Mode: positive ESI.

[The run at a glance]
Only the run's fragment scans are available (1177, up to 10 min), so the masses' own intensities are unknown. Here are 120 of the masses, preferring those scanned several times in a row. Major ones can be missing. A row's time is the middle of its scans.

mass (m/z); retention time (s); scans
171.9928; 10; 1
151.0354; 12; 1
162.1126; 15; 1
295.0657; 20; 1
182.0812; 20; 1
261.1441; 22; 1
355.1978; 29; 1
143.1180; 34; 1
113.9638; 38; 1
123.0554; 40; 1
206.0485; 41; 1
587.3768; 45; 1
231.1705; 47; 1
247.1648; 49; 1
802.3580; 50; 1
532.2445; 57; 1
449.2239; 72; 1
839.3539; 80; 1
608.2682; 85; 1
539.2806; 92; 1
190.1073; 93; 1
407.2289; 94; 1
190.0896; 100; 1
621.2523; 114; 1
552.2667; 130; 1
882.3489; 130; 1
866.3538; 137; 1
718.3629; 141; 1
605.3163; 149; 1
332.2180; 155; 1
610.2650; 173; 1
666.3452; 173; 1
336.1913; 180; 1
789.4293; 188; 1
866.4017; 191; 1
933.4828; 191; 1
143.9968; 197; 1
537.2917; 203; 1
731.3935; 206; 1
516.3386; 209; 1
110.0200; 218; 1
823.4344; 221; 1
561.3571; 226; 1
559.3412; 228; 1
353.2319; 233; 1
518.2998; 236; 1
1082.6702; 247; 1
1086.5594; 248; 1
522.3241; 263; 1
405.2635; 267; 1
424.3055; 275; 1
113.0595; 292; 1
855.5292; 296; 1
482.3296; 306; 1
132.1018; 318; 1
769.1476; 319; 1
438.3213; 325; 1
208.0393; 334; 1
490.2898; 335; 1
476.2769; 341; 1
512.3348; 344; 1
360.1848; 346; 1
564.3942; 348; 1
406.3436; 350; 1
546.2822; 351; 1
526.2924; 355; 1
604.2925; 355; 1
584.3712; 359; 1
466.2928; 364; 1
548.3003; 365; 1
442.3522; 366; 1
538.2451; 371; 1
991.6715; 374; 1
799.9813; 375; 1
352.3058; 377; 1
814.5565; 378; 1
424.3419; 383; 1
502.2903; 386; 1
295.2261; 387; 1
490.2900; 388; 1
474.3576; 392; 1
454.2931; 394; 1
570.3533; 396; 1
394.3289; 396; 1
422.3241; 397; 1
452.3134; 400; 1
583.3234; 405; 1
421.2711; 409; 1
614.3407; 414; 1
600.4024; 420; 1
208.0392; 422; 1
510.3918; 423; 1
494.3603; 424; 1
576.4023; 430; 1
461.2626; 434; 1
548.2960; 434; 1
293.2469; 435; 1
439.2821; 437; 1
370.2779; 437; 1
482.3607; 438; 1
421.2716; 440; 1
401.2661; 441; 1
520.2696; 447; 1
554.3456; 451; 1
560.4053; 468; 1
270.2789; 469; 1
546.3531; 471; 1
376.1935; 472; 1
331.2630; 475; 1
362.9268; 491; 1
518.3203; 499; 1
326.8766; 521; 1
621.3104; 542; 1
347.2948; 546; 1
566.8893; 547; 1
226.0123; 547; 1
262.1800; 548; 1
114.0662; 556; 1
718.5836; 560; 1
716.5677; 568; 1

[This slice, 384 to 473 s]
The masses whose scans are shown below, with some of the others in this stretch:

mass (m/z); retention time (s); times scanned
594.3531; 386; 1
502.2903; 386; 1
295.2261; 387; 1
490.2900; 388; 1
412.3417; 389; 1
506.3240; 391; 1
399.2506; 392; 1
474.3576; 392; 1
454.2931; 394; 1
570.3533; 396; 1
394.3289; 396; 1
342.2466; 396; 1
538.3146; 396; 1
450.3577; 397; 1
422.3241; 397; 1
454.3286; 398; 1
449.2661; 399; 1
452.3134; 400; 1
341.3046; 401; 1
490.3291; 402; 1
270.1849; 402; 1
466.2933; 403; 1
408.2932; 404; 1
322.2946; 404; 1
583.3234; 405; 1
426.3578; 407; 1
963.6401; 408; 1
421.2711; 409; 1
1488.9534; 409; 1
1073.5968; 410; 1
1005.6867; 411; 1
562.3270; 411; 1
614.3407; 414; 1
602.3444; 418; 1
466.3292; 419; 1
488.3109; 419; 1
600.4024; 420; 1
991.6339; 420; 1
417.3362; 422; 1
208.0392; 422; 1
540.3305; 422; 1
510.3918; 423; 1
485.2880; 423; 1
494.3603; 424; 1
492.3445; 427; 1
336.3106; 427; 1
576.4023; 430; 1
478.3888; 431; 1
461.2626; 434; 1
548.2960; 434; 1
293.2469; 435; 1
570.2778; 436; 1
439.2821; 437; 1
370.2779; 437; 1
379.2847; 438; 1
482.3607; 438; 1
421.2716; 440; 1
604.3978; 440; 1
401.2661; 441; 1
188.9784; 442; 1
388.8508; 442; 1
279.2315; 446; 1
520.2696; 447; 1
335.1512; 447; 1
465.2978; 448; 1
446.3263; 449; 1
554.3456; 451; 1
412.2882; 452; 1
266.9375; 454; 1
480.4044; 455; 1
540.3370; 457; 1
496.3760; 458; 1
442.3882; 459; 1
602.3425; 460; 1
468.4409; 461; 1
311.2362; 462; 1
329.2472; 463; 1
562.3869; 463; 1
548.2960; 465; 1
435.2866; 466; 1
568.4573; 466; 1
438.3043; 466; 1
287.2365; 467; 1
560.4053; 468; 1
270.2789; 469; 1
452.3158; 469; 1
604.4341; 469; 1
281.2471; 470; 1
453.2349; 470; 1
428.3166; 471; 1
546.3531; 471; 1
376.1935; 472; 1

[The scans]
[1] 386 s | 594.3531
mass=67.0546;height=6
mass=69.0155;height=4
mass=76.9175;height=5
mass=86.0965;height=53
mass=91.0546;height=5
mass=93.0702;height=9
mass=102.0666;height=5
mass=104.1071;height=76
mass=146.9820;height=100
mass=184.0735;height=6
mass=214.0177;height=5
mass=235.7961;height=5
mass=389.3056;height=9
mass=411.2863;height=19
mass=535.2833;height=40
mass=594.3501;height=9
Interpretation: Lipid LPC 22:4 (C30H54NO7P, [M+Na]+); chains and positions are not fixed. Estimated probability 0.92.
Fragment ions:
  594.3501 = precursor
  389.3056 = C25H41O3+
  146.9820 = C2H5NaO4P+
  104.1071 = C5H14NO+
  93.0702 = C7H9+
  91.0546 = C7H7+
  86.0965 = C5H12N+
  67.0546 = C5H7+

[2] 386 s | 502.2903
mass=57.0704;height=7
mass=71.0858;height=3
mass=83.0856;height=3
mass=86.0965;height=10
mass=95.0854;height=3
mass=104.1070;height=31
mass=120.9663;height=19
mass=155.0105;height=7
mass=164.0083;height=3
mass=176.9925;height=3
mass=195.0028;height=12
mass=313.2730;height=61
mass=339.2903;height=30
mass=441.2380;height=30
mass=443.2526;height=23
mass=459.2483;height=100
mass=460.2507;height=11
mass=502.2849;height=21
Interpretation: [M+Na]+ of C23H46NO7P. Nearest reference: LPE 18:1; the fit is partial.
Fragment ions:
  502.2849 = precursor
  459.2483 = C21H41NaO7P+ loss of C2H5N
  441.2380 = C21H39NaO6P+ loss of C2H7NO
  339.2903 = C21H39O3+
  195.0028 = C3H9NaO6P+
  176.9925 = C3H7NaO5P+
  164.0083 = C2H8NNaO4P+
  95.0854 = C7H11+
  83.0856 = C6H11+

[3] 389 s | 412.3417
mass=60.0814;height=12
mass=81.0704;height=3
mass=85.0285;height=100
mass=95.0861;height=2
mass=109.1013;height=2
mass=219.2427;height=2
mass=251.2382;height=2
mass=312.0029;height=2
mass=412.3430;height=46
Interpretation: Ion formula C24H46NO4+; adduct and structure open. Estimated probability 1.00.
Fragment ions:
  412.3430 = precursor
  85.0285 = C4H5O2+
  60.0814 = C3H10N+

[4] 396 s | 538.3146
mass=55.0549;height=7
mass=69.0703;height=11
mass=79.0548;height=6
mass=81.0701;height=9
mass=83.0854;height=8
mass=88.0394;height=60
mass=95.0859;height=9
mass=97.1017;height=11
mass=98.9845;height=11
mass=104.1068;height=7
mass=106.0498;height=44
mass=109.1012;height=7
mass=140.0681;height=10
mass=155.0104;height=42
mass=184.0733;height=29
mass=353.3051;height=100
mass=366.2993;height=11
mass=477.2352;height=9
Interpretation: A weak lead: LPS 19:1, C25H48NO9P, [M+H]+. Estimated probability 0.67.
Fragment ions:
  366.2993 = C22H40NO3+
  353.3051 = C22H41O3+
  184.0733 = C5H15NO4P+
  155.0104 = C3H8O5P+
  109.1012 = C8H13+
  106.0498 = C3H8NO3+
  104.1068 = C5H14NO+
  98.9845 = H4O4P+
  97.1017 = C7H13+
  95.0859 = C7H11+
  88.0394 = C3H6NO2+
  83.0854 = C6H11+
  81.0701 = C6H9+
  79.0548 = C6H7+
  69.0703 = C5H9+
  55.0549 = C4H7+

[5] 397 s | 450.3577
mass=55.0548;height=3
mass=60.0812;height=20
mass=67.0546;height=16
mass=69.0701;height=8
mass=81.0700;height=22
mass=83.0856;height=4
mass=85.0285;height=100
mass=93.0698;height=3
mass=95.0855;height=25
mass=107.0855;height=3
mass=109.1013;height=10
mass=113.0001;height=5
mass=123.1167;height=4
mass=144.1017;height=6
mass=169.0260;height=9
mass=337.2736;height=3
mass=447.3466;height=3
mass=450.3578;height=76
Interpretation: acylcarnitine; CAR 20:3; C27H47NO4; [M+H]+.
Fragment ions:
  450.3578 = precursor
  144.1017 = C7H14NO2+
  123.1167 = C9H15+
  109.1013 = C8H13+
  95.0855 = C7H11+
  85.0285 = C4H5O2+
  83.0856 = C6H11+
  81.0700 = C6H9+
  69.0701 = C5H9+
  67.0546 = C5H7+
  60.0812 = C3H10N+

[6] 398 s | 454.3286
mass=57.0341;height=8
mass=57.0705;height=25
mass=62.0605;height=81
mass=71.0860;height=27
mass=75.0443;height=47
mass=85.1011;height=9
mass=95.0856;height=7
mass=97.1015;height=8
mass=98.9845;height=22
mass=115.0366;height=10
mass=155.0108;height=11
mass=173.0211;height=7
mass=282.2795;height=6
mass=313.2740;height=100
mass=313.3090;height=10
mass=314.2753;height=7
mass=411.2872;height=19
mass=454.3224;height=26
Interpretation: A weak lead: LPE O-17:0, C22H48NO6P, [M+H]+. Estimated probability 0.60.
Fragment ions:
  411.2872 = C20H44O6P+ loss of C2H5N
  313.3090 = C20H41O2+
  313.2740 = C19H37O3+
  282.2795 = C18H36NO+
  173.0211 = C3H10O6P+
  155.0108 = C3H8O5P+
  98.9845 = H4O4P+
  97.1015 = C7H13+
  95.0856 = C7H11+
  85.1011 = C6H13+
  75.0443 = C3H7O2+
  71.0860 = C5H11+
  62.0605 = C2H8NO+
  57.0705 = C4H9+
  57.0341 = C3H5O+

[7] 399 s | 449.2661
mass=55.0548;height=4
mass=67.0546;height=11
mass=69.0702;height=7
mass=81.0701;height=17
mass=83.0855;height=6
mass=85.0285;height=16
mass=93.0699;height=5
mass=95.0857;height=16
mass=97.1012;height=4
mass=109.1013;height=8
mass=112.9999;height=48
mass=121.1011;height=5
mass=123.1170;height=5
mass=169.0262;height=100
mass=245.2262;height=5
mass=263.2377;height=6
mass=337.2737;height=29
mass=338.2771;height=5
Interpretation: C22H42O7P+; most likely C22H41O7P as [M+H]+. No structure assigned. Estimated probability 0.94.
Ranked candidates for C22H41O7P [M+H]+:
  CCCCCC=CCC=CCCCCCCCC(=O)OCC(O)COP(=O)(O)OC (0.44)
  CCCCCC=CCC=CCCCCCCCC(=O)OC(CO)COP(=O)(O)OC (in silico) (0.05)
  not listed (0.51)
Fragment ions:
  337.2737 = C21H37O3+
  263.2377 = C18H31O+
  245.2262 = C18H29+
  169.0262 = C4H10O5P+
  123.1170 = C9H15+
  121.1011 = C9H13+
  112.9999 = CH6O4P+
  109.1013 = C8H13+
  95.0857 = C7H11+
  93.0699 = C7H9+
  85.0285 = C4H5O2+
  83.0855 = C6H11+
  81.0701 = C6H9+
  69.0702 = C5H9+
  67.0546 = C5H7+

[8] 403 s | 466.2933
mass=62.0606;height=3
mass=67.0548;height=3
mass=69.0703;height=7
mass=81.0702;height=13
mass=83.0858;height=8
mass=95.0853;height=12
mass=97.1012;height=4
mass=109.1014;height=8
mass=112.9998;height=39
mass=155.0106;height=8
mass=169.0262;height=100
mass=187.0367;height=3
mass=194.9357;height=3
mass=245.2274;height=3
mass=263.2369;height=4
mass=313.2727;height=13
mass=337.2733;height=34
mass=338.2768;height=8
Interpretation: Comes out with scan 7, and together they fit one molecule, C22H41O7P, as [M+H]+ there and [M+NH4]+ here. [M+NH4]+ of C22H41O7P; a weak lead is CCCCCC=CCC=CCCCCCCCC(=O)OCC(O)COP(=O)(O)OC or something close to it. Estimated probability 0.57. Likely class: Glycerophospholipids.
Fragment ions:
  337.2733 = C21H37O3+
  313.2727 = C19H37O3+
  263.2369 = C18H31O+
  169.0262 = C4H10O5P+
  155.0106 = C3H8O5P+
  112.9998 = CH6O4P+
  109.1014 = C8H13+
  97.1012 = C7H13+
  95.0853 = C7H11+
  83.0858 = C6H11+
  81.0702 = C6H9+
  69.0703 = C5H9+

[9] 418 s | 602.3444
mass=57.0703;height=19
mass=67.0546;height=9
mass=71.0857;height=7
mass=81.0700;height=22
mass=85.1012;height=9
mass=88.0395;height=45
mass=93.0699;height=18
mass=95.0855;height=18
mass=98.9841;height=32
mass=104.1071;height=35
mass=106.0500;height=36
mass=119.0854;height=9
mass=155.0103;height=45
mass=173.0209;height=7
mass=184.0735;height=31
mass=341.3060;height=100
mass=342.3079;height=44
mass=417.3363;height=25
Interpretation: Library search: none. Ranked ion formulas (unconfirmed): C30H53NO9P+ 0.75. The first would be C30H52NO9P as [M+H]+. If C30H53NO9P+: peaks explained: 417.3363 C27H45O3+, 341.3060 C21H41O3+, 184.0735 C5H15NO4P+, 173.0209 C3H10O6P+, 155.0103 C3H8O5P+, 119.0854 C9H11+, 106.0500 C3H8NO3+, 104.1071 C5H14NO+, 98.9841 H4O4P+, 95.0855 C7H11+, 93.0699 C7H9+, 88.0395 C3H6NO2+, 85.1012 C6H13+, 81.0700 C6H9+, 71.0857 C5H11+, 67.0546 C5H7+, 57.0703 C4H9+.

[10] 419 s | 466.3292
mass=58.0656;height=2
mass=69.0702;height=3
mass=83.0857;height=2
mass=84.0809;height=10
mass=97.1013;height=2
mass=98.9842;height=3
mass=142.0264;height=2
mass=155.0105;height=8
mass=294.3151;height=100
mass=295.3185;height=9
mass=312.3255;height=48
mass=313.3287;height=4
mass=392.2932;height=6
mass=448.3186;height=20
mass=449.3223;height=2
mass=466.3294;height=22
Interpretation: Ion formula C23H49NO6P+; adduct and structure open. Estimated probability 1.00.
Fragment ions:
  466.3294 = precursor
  448.3186 = C23H47NO5P+ loss of H2O
  392.2932 = C20H43NO4P+ loss of C3H6O2
  312.3255 = C20H42NO+
  294.3151 = C20H40N+
  155.0105 = C3H8O5P+
  84.0809 = C5H10N+

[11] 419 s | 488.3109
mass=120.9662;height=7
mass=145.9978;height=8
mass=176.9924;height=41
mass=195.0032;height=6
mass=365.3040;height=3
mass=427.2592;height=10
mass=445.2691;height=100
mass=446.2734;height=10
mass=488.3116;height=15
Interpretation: Probably LPE O-18:1, C23H48NO6P, as [M+Na]+. Estimated probability 0.72.
Fragment ions:
  488.3116 = precursor
  445.2691 = C21H43NaO6P+ loss of C2H5N
  427.2592 = C21H41NaO5P+ loss of C2H7NO
  195.0032 = C3H9NaO6P+
  176.9924 = C3H7NaO5P+
  145.9978 = C2H6NNaO3P+

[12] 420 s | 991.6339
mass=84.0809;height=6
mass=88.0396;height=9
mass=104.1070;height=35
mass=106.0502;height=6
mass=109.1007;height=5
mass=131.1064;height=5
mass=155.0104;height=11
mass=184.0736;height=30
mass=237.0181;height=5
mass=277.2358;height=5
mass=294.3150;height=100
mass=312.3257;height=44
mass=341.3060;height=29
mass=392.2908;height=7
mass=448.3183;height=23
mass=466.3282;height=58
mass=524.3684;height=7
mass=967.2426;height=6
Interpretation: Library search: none. No confident formula. Fragments with one fitting formula: 109.1007 C8H13+, 106.0502 C3H8NO3+, 104.1070 C5H14NO+, 88.0396 C3H6NO2+, 84.0809 C5H10N+. Commonly read as 104.1070 (choline), though other structures fit.

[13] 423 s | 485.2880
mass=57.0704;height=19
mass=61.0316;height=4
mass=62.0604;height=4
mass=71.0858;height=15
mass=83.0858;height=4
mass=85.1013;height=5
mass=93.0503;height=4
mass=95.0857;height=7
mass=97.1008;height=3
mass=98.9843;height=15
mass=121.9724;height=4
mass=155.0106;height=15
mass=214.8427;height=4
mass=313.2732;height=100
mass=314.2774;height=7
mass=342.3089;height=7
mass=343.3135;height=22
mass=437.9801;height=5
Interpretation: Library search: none. Ranked ion formulas (unconfirmed): C22H46O9P+ 0.70. The first would be C22H45O9P as [M+H]+. If C22H46O9P+: fragments: 313.2732 C19H37O3+, 155.0106 C3H8O5P+, 98.9843 H4O4P+, 95.0857 C7H11+, 85.1013 C6H13+, 83.0858 C6H11+, 71.0858 C5H11+, 57.0704 C4H9+.

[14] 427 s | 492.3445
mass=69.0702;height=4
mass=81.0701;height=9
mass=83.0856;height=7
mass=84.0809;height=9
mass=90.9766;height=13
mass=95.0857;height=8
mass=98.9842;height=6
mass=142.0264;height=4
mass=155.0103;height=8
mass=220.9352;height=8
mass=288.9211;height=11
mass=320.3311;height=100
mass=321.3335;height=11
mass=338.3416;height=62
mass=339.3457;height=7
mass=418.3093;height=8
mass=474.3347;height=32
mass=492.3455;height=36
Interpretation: Lipid LPE O-20:2 (C25H50NO6P, [M+H]+); chains and positions are not fixed. Estimated probability 0.92.
Fragment ions:
  492.3455 = precursor
  474.3347 = C25H49NO5P+ loss of H2O
  418.3093 = C22H45NO4P+ loss of C3H6O2
  338.3416 = C22H44NO+
  320.3311 = C22H42N+
  155.0103 = C3H8O5P+
  98.9842 = H4O4P+
  95.0857 = C7H11+
  84.0809 = C5H10N+
  83.0856 = C6H11+
  81.0701 = C6H9+

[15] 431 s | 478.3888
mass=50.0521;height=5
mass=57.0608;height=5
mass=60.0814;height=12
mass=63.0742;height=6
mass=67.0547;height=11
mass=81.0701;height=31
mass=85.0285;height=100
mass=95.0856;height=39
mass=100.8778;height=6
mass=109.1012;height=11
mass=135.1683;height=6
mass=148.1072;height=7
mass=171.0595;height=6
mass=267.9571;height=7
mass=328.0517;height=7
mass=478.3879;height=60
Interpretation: Ion formula C29H52NO4+; adduct and structure open. Estimated probability 1.00.
Fragment ions:
  478.3879 = precursor
  109.1012 = C8H13+
  95.0856 = C7H11+
  85.0285 = C4H5O2+
  81.0701 = C6H9+
  67.0547 = C5H7+
  60.0814 = C3H10N+

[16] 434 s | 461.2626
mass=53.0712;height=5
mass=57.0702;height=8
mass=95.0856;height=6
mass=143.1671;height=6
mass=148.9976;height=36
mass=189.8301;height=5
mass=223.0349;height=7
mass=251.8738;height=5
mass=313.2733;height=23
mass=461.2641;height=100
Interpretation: [M+Na]+ of C21H43O7P; a weak lead is CCCCCCCCCCCCCCCC(=O)OCC(O)COP(=O)(O)OCC or something close to it. Estimated probability 0.52.
Fragment ions:
  461.2641 = precursor
  313.2733 = C19H37O3+
  223.0349 = C5H13NaO6P+
  148.9976 = C2H7NaO4P+
  95.0856 = C7H11+
  57.0702 = C4H9+

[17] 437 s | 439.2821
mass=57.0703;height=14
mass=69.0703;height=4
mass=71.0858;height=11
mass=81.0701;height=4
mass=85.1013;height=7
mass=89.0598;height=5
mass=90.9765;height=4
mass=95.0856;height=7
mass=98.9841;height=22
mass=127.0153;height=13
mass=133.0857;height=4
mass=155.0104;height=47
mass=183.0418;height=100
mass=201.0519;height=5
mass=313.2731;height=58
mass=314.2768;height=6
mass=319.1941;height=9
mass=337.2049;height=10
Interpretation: Elutes with scan 16, and together they fit one molecule, C21H43O7P, as [M+Na]+ there and [M+H]+ here. [M+H]+ of C21H43O7P; a weak lead is CCCCCCCCCCCCCCCC(=O)OCC(O)COP(=O)(O)OCC or something close to it. Estimated probability 0.57. Likely class: Glycerophospholipids.
Fragment ions:
  313.2731 = C19H37O3+
  201.0519 = C5H14O6P+
  183.0418 = C5H12O5P+
  155.0104 = C3H8O5P+
  127.0153 = C2H8O4P+
  98.9841 = H4O4P+
  95.0856 = C7H11+
  89.0598 = C4H9O2+
  85.1013 = C6H13+
  71.0858 = C5H11+
  57.0703 = C4H9+

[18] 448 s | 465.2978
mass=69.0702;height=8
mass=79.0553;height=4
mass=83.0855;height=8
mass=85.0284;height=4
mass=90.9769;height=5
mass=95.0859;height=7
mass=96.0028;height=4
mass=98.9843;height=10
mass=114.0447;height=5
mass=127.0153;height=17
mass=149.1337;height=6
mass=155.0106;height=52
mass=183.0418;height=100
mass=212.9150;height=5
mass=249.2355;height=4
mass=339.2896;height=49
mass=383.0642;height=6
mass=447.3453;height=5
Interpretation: C23H46O7P+; most likely C23H45O7P as [M+H]+. No structure assigned. Estimated probability 0.91.
Ranked candidates for C23H45O7P [M+H]+:
  CCCCCCCCC=CCCCCCCCC(=O)OCC(O)COP(=O)(O)OCC (0.51)
  CCCCCCCCC=CCCCCCCCC(=O)OCC(O)COP(=O)(OC)OC (0.10)
  not listed (0.39)
Fragment ions:
  339.2896 = C21H39O3+
  183.0418 = C5H12O5P+
  155.0106 = C3H8O5P+
  127.0153 = C2H8O4P+
  98.9843 = H4O4P+
  95.0859 = C7H11+
  83.0855 = C6H11+
  69.0702 = C5H9+

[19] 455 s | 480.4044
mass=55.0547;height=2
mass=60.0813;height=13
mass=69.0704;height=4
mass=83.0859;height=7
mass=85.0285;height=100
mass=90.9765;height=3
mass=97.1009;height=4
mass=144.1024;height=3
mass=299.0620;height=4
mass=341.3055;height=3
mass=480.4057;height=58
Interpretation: Ion formula C29H54NO4+; adduct and structure open. Estimated probability 0.98.
Fragment ions:
  480.4057 = precursor
  85.0285 = C4H5O2+
  83.0859 = C6H11+
  60.0813 = C3H10N+

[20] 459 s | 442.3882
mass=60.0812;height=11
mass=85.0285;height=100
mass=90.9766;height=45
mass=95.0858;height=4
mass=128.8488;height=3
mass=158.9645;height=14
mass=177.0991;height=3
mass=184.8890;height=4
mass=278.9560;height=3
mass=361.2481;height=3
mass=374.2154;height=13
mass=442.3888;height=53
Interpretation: Tentative composition C26H52NO4+. Estimated probability 0.72.
Fragment ions:
  442.3888 = precursor
  85.0285 = C4H5O2+
  60.0812 = C3H10N+

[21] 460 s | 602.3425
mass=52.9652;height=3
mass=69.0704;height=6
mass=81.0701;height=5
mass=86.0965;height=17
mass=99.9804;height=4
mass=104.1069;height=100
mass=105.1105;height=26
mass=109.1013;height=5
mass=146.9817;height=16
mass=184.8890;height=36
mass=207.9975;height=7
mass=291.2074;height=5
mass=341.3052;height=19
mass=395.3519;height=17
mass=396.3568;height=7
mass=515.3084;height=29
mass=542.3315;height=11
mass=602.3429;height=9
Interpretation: Tentative composition C28H54NNaO9P+. Estimated probability 0.56.
Fragment ions:
  602.3429 = precursor
  395.3519 = C25H47O3+
  341.3052 = C21H41O3+
  207.9975 = C3H8NNaO6P+
  146.9817 = C2H5NaO4P+
  109.1013 = C8H13+
  104.1069 = C5H14NO+
  86.0965 = C5H12N+
  81.0701 = C6H9+
  69.0704 = C5H9+

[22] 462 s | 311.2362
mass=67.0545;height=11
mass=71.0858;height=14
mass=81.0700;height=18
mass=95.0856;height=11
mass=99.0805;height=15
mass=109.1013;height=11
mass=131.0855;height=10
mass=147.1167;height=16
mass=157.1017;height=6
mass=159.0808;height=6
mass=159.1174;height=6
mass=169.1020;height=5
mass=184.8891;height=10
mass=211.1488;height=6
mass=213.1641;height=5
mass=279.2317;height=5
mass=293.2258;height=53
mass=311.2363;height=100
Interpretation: Ion formula C22H31O+; adduct and structure open. Estimated probability 0.97.
Fragment ions:
  311.2363 = precursor
  293.2258 = C22H29+ loss of H2O
  213.1641 = C16H21+ loss of C6H10O
  211.1488 = C16H19+
  169.1020 = C13H13+
  159.1174 = C12H15+
  159.0808 = C11H11O+
  157.1017 = C12H13+
  147.1167 = C11H15+
  131.0855 = C10H11+
  109.1013 = C8H13+
  99.0805 = C6H11O+
  95.0856 = C7H11+
  81.0700 = C6H9+
  71.0858 = C5H11+
  67.0545 = C5H7+

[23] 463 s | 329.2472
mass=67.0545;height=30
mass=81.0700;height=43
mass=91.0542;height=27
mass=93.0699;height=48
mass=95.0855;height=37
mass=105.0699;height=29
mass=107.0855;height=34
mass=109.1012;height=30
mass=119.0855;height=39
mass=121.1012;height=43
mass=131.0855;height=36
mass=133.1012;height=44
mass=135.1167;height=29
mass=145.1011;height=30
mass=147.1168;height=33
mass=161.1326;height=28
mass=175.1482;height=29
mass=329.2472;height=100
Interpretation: Ion formula C22H33O2+; adduct and structure open. Estimated probability 1.00. Likely class: Fatty Acyls.
Fragment ions:
  329.2472 = precursor
  175.1482 = C13H19+
  161.1326 = C12H17+
  147.1168 = C11H15+
  145.1011 = C11H13+
  135.1167 = C10H15+
  133.1012 = C10H13+
  131.0855 = C10H11+
  121.1012 = C9H13+
  119.0855 = C9H11+
  109.1012 = C8H13+
  107.0855 = C8H11+
  105.0699 = C8H9+
  95.0855 = C7H11+
  93.0699 = C7H9+
  91.0542 = C7H7+
  81.0700 = C6H9+
  67.0545 = C5H7+

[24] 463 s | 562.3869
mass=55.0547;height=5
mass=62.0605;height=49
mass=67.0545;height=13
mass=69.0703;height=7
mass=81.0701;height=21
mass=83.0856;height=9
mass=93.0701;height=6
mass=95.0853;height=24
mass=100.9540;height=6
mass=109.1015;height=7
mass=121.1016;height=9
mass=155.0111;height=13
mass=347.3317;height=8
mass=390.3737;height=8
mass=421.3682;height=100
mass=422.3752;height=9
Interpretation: Lipid: LPE 24:2 (C29H56NO7P, [M+H]+).
Fragment ions:
  422.3752 = C23H53NO3P+
  421.3682 = C27H49O3+
  390.3737 = C26H48NO+
  347.3317 = C24H43O+
  155.0111 = C3H8O5P+
  121.1016 = C9H13+
  109.1015 = C8H13+
  95.0853 = C7H11+
  93.0701 = C7H9+
  83.0856 = C6H11+
  81.0701 = C6H9+
  69.0703 = C5H9+
  67.0545 = C5H7+
  62.0605 = C2H8NO+
  55.0547 = C4H7+

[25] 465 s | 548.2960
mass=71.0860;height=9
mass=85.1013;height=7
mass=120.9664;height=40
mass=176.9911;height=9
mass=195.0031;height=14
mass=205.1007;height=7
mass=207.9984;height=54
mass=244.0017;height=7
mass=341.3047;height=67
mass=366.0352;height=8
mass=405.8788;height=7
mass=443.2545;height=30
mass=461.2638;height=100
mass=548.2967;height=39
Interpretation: A weak lead: LPS 18:0, C24H48NO9P, [M+Na]+. Estimated probability 0.58.
Fragment ions:
  548.2967 = precursor
  461.2638 = C21H43NaO7P+ loss of C3H5NO2
  341.3047 = C21H41O3+
  207.9984 = C3H8NNaO6P+
  205.1007 = C16H13+
  195.0031 = C3H9NaO6P+
  85.1013 = C6H13+
  71.0860 = C5H11+

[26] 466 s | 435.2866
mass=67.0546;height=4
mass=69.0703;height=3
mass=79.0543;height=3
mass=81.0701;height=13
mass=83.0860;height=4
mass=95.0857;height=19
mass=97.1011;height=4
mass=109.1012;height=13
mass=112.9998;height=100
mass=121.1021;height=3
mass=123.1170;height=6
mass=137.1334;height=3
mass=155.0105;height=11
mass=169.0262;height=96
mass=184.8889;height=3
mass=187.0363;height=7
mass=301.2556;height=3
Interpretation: C22H44O6P+; most likely C22H43O6P as [M+H]+. No structure assigned. Estimated probability 0.97.
Ranked candidates for C22H43O6P [M+H]+:
  CCCCCCCCC=CCCCCCCC=COCC(O)COP(=O)(O)OC (in silico) (0.15)
  not listed (0.85)
Fragment ions:
  187.0363 = C4H12O6P+
  169.0262 = C4H10O5P+
  155.0105 = C3H8O5P+
  123.1170 = C9H15+
  112.9998 = CH6O4P+
  109.1012 = C8H13+
  97.1011 = C7H13+
  95.0857 = C7H11+
  81.0701 = C6H9+
  67.0546 = C5H7+

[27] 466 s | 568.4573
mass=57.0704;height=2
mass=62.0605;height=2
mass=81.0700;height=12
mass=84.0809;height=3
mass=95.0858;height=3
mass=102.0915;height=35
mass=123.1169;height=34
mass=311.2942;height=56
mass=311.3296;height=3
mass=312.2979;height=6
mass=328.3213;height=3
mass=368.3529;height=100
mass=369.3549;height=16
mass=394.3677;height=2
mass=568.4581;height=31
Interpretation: C33H62NO6+; most likely C33H61NO6 as [M+H]+. No structure assigned. Estimated probability 0.97.
Ranked candidates for C33H61NO6 [M+H]+:
  CCCCCCCCCCCCCCCCCC(=O)OCCN1C(C)(C)CC(OC(=O)CCC(=O)O)CC1(C)C (in silico) (0.22)
  not listed (0.78)
Fragment ions:
  568.4581 = precursor
  368.3529 = C23H46NO2+
  311.2942 = C20H39O2+
  123.1169 = C9H15+
  102.0915 = C5H12NO+
  81.0700 = C6H9+

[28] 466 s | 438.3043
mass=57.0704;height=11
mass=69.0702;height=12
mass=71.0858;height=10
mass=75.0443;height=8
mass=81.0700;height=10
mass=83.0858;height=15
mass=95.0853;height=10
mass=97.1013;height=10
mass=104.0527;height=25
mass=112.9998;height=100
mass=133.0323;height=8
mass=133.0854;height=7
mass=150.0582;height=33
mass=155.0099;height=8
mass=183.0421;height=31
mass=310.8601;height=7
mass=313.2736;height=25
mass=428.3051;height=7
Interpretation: Tentative composition C25H44NO3S+. Estimated probability 0.67.
Fragment ions:
  313.2736 = C19H37O3+
  150.0582 = C5H12NO2S+
  133.0323 = C5H9O2S+
  104.0527 = C4H10NS+
  97.1013 = C7H13+
  95.0853 = C7H11+
  83.0858 = C6H11+
  81.0700 = C6H9+
  75.0443 = C3H7O2+
  71.0858 = C5H11+
  69.0702 = C5H9+
  57.0704 = C4H9+

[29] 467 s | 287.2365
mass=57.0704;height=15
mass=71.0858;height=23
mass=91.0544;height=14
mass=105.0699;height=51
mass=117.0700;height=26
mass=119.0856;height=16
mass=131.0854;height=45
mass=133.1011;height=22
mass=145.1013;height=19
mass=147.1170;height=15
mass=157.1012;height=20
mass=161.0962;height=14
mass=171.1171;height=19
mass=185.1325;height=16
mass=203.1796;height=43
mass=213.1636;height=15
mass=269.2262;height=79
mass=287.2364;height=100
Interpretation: Ion formula C20H31O+; adduct and structure open. Estimated probability 1.00.
Fragment ions:
  287.2364 = precursor
  269.2262 = C20H29+ loss of H2O
  213.1636 = C16H21+ loss of C4H10O
  203.1796 = C15H23+ loss of C5H8O
  185.1325 = C14H17+
  171.1171 = C13H15+
  161.0962 = C11H13O+
  157.1012 = C12H13+
  147.1170 = C11H15+
  145.1013 = C11H13+
  133.1011 = C10H13+
  131.0854 = C10H11+
  119.0856 = C9H11+
  117.0700 = C9H9+
  105.0699 = C8H9+
  91.0544 = C7H7+
  71.0858 = C5H11+
  57.0704 = C4H9+

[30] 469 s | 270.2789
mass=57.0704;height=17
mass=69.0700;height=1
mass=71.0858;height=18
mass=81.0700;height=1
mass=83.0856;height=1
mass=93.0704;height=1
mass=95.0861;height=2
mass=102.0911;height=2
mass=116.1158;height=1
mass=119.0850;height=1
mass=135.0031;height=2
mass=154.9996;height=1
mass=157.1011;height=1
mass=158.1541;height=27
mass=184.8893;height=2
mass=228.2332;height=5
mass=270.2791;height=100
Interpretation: C17H36NO+; most likely C17H35NO as [M+H]+. No structure assigned. Estimated probability 0.94.
Ranked candidates for C17H35NO [M+H]+:
  N-octylnonanamide, CCCCCCCCNC(=O)CCCCCCCC (0.14)
  N,N-bis(2-ethylhexyl)formamide, CCCCC(CC)CN(C=O)CC(CC)CCCC (0.12)
  N,N-dioctylformamide, CCCCCCCCN(C=O)CCCCCCCC (0.04)
  7-methyl-N-octyloctanamide, CCCCCCCCNC(=O)CCCCCC(C)C (0.04)
  not listed (0.66)
Fragment ions:
  270.2791 = precursor
  228.2332 = C14H30NO+ loss of C3H6
  158.1541 = C9H20NO+
  102.0911 = C5H12NO+
  95.0861 = C7H11+
  81.0700 = C6H9+
  71.0858 = C5H11+
  69.0700 = C5H9+
  57.0704 = C4H9+

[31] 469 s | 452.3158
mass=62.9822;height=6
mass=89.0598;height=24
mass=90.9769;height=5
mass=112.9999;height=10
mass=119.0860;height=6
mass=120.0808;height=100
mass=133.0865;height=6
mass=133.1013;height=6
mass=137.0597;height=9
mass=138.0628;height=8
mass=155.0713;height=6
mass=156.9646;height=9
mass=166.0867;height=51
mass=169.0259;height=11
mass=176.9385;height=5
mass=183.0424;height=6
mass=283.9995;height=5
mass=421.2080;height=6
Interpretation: FA 20:4 amide of phenylalanine, C29H41NO3, [M+H]+ (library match).
Fragment ions:
  166.0867 = C9H12NO2+
  155.0713 = C8H11O3+
  137.0597 = C8H9O2+
  133.1013 = C10H13+
  120.0808 = C8H10N+
  119.0860 = C9H11+

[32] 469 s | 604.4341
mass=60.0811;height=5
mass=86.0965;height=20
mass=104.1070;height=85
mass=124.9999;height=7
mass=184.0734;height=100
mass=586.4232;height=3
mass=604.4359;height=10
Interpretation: Lipid: LPC 24:2 (C32H62NO7P, [M+H]+).
Fragment ions:
  604.4359 = precursor
  184.0734 = C5H15NO4P+
  124.9999 = C2H6O4P+
  104.1070 = C5H14NO+
  86.0965 = C5H12N+
  60.0811 = C3H10N+

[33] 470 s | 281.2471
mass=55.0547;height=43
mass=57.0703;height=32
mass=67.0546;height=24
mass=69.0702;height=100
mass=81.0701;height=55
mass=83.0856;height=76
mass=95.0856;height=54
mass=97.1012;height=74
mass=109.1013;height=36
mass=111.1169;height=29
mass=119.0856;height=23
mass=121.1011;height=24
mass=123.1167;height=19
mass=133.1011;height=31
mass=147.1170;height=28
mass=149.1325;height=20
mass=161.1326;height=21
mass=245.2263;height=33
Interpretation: Ion formula C18H33O2+; adduct and structure open. Estimated probability 1.00.
Fragment ions:
  245.2263 = C18H29+ loss of 2 H2O
  149.1325 = C11H17+
  147.1170 = C11H15+
  133.1011 = C10H13+
  123.1167 = C9H15+
  121.1011 = C9H13+
  119.0856 = C9H11+
  111.1169 = C8H15+
  109.1013 = C8H13+
  97.1012 = C7H13+
  95.0856 = C7H11+
  83.0856 = C6H11+
  81.0701 = C6H9+
  69.0702 = C5H9+
  67.0546 = C5H7+
  57.0703 = C4H9+
  55.0547 = C4H7+

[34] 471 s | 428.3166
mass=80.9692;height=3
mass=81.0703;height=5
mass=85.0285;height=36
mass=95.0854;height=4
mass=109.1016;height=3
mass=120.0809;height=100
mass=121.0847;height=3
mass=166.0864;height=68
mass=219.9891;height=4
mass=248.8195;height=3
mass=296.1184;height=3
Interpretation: C27H42NO3+; most likely C27H41NO3 as [M+H]+. No structure assigned. Estimated probability 0.95.
Fragment ions:
  166.0864 = C9H12NO2+
  120.0809 = C8H10N+
  95.0854 = C7H11+
  85.0285 = C4H5O2+
  81.0703 = C6H9+

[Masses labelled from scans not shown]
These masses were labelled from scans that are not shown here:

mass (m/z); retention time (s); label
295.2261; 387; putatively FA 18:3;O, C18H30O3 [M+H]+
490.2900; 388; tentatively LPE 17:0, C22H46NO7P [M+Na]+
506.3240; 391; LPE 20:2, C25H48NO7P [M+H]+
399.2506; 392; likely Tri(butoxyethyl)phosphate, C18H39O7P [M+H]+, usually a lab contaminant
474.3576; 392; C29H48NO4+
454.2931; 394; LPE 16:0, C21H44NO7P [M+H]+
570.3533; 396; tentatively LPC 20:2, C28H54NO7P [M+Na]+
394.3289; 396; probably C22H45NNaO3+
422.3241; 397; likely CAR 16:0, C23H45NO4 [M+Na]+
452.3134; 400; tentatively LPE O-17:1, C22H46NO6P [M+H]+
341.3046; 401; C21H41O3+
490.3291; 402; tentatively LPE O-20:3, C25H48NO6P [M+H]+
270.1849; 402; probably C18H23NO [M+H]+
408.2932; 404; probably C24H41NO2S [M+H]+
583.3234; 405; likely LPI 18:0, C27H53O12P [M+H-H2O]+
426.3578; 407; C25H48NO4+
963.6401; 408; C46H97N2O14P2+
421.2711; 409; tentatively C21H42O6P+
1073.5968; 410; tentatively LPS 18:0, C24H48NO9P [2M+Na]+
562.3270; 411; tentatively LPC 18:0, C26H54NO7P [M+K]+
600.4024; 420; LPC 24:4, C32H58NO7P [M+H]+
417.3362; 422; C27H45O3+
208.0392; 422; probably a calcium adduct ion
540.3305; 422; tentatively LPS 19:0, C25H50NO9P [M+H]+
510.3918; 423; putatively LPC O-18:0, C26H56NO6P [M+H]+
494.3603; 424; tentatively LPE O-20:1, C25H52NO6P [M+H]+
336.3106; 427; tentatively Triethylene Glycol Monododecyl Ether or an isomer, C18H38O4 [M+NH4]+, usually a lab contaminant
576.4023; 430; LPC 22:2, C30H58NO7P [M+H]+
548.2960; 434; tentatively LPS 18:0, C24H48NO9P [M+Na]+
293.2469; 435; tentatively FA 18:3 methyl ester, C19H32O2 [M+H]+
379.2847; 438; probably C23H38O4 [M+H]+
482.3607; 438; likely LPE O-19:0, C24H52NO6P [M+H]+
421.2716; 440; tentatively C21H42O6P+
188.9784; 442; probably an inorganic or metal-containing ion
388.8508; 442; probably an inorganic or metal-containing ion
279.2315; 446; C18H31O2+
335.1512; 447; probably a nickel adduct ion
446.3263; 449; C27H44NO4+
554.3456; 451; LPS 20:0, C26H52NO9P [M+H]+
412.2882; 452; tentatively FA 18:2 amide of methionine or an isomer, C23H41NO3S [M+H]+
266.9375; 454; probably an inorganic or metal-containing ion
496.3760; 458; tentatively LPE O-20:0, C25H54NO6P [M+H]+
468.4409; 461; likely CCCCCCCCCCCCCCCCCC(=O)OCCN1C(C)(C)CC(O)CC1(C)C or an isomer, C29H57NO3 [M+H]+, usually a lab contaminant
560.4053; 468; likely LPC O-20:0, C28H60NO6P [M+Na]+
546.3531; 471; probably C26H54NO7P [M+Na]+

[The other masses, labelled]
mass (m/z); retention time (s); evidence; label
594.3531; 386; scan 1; LPC 22:4, C30H54NO7P [M+Na]+
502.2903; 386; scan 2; tentatively LPE 18:1 or an isomer, C23H46NO7P [M+Na]+
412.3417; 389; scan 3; C24H46NO4+
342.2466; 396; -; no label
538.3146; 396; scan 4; tentatively LPS 19:1, C25H48NO9P [M+H]+
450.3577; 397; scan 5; CAR 20:3, C27H47NO4 [M+H]+
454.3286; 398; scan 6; tentatively LPE O-17:0, C22H48NO6P [M+H]+
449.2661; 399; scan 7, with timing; probably [M+H]+ of the molecule that gives 466.2933 (tentatively CCCCCC=CCC=CCCCCCCCC(=O)OCC(O)COP(=O)(O)OC or an isomer)
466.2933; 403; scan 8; tentatively CCCCCC=CCC=CCCCCCCCC(=O)OCC(O)COP(=O)(O)OC or an isomer, C22H41O7P [M+NH4]+
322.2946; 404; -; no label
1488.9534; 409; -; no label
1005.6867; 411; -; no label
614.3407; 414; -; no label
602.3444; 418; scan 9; no label
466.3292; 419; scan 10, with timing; probably [M+H]+ of the molecule that gives 488.3109 (likely LPE O-18:1)
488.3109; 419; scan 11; likely LPE O-18:1, C23H48NO6P [M+Na]+
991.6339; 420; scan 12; no label
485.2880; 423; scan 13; no label
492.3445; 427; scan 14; LPE O-20:2, C25H50NO6P [M+H]+
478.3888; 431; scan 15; C29H52NO4+
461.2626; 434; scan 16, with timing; probably [M+Na]+ of the molecule that gives 439.2821 (tentatively CCCCCCCCCCCCCCCC(=O)OCC(O)COP(=O)(O)OCC or an isomer)
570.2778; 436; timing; probably [M+2Na-H]+ of the molecule that gives 548.2960 (tentatively LPS 18:0)
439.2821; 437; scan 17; tentatively CCCCCCCCCCCCCCCC(=O)OCC(O)COP(=O)(O)OCC or an isomer, C21H43O7P [M+H]+
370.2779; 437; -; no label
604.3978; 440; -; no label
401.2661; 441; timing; probably [M+Na]+ of the molecule that gives 379.2847 (C23H38O4)
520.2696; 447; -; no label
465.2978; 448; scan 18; probably C23H45O7P [M+H]+
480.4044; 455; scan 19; C29H54NO4+
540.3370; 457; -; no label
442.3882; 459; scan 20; tentatively C26H52NO4+
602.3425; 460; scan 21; tentatively C28H54NNaO9P+
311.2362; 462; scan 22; C22H31O+
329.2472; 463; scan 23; C22H33O2+
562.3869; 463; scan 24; LPE 24:2, C29H56NO7P [M+H]+
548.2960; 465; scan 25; tentatively LPS 18:0, C24H48NO9P [M+Na]+
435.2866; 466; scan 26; probably C22H43O6P [M+H]+
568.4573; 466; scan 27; probably C33H61NO6 [M+H]+
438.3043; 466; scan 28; tentatively C25H44NO3S+
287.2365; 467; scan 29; C20H31O+
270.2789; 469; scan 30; probably C17H35NO [M+H]+
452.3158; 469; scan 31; putatively FA 20:4 amide of phenylalanine, C29H41NO3 [M+H]+
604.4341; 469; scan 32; LPC 24:2, C32H62NO7P [M+H]+
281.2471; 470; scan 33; C18H33O2+
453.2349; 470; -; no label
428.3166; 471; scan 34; probably C27H41NO3 [M+H]+
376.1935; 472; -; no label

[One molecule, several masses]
- At 403 s, 2 masses probably come from one molecule, tentatively CCCCCC=CCC=CCCCCCCCC(=O)OCC(O)COP(=O)(O)OC or an isomer (C22H41O7P): 466.2933 [M+NH4]+ and 449.2661 [M+H]+.
- At 419 s, 2 masses probably come from one molecule, likely LPE O-18:1 (C23H48NO6P): 488.3109 [M+Na]+ and 466.3292 [M+H]+.
- At 434 s, 2 masses probably come from one molecule, tentatively LPS 18:0 (C24H48NO9P): 548.2960 [M+Na]+ and 570.2778 [M+2Na-H]+.
- At 437 s, 2 masses probably come from one molecule, tentatively CCCCCCCCCCCCCCCC(=O)OCC(O)COP(=O)(O)OCC or an isomer (C21H43O7P): 439.2821 [M+H]+ and 461.2626 [M+Na]+.
- At 438 s, 2 masses probably come from one molecule, C23H38O4: 379.2847 [M+H]+ and 401.2661 [M+Na]+.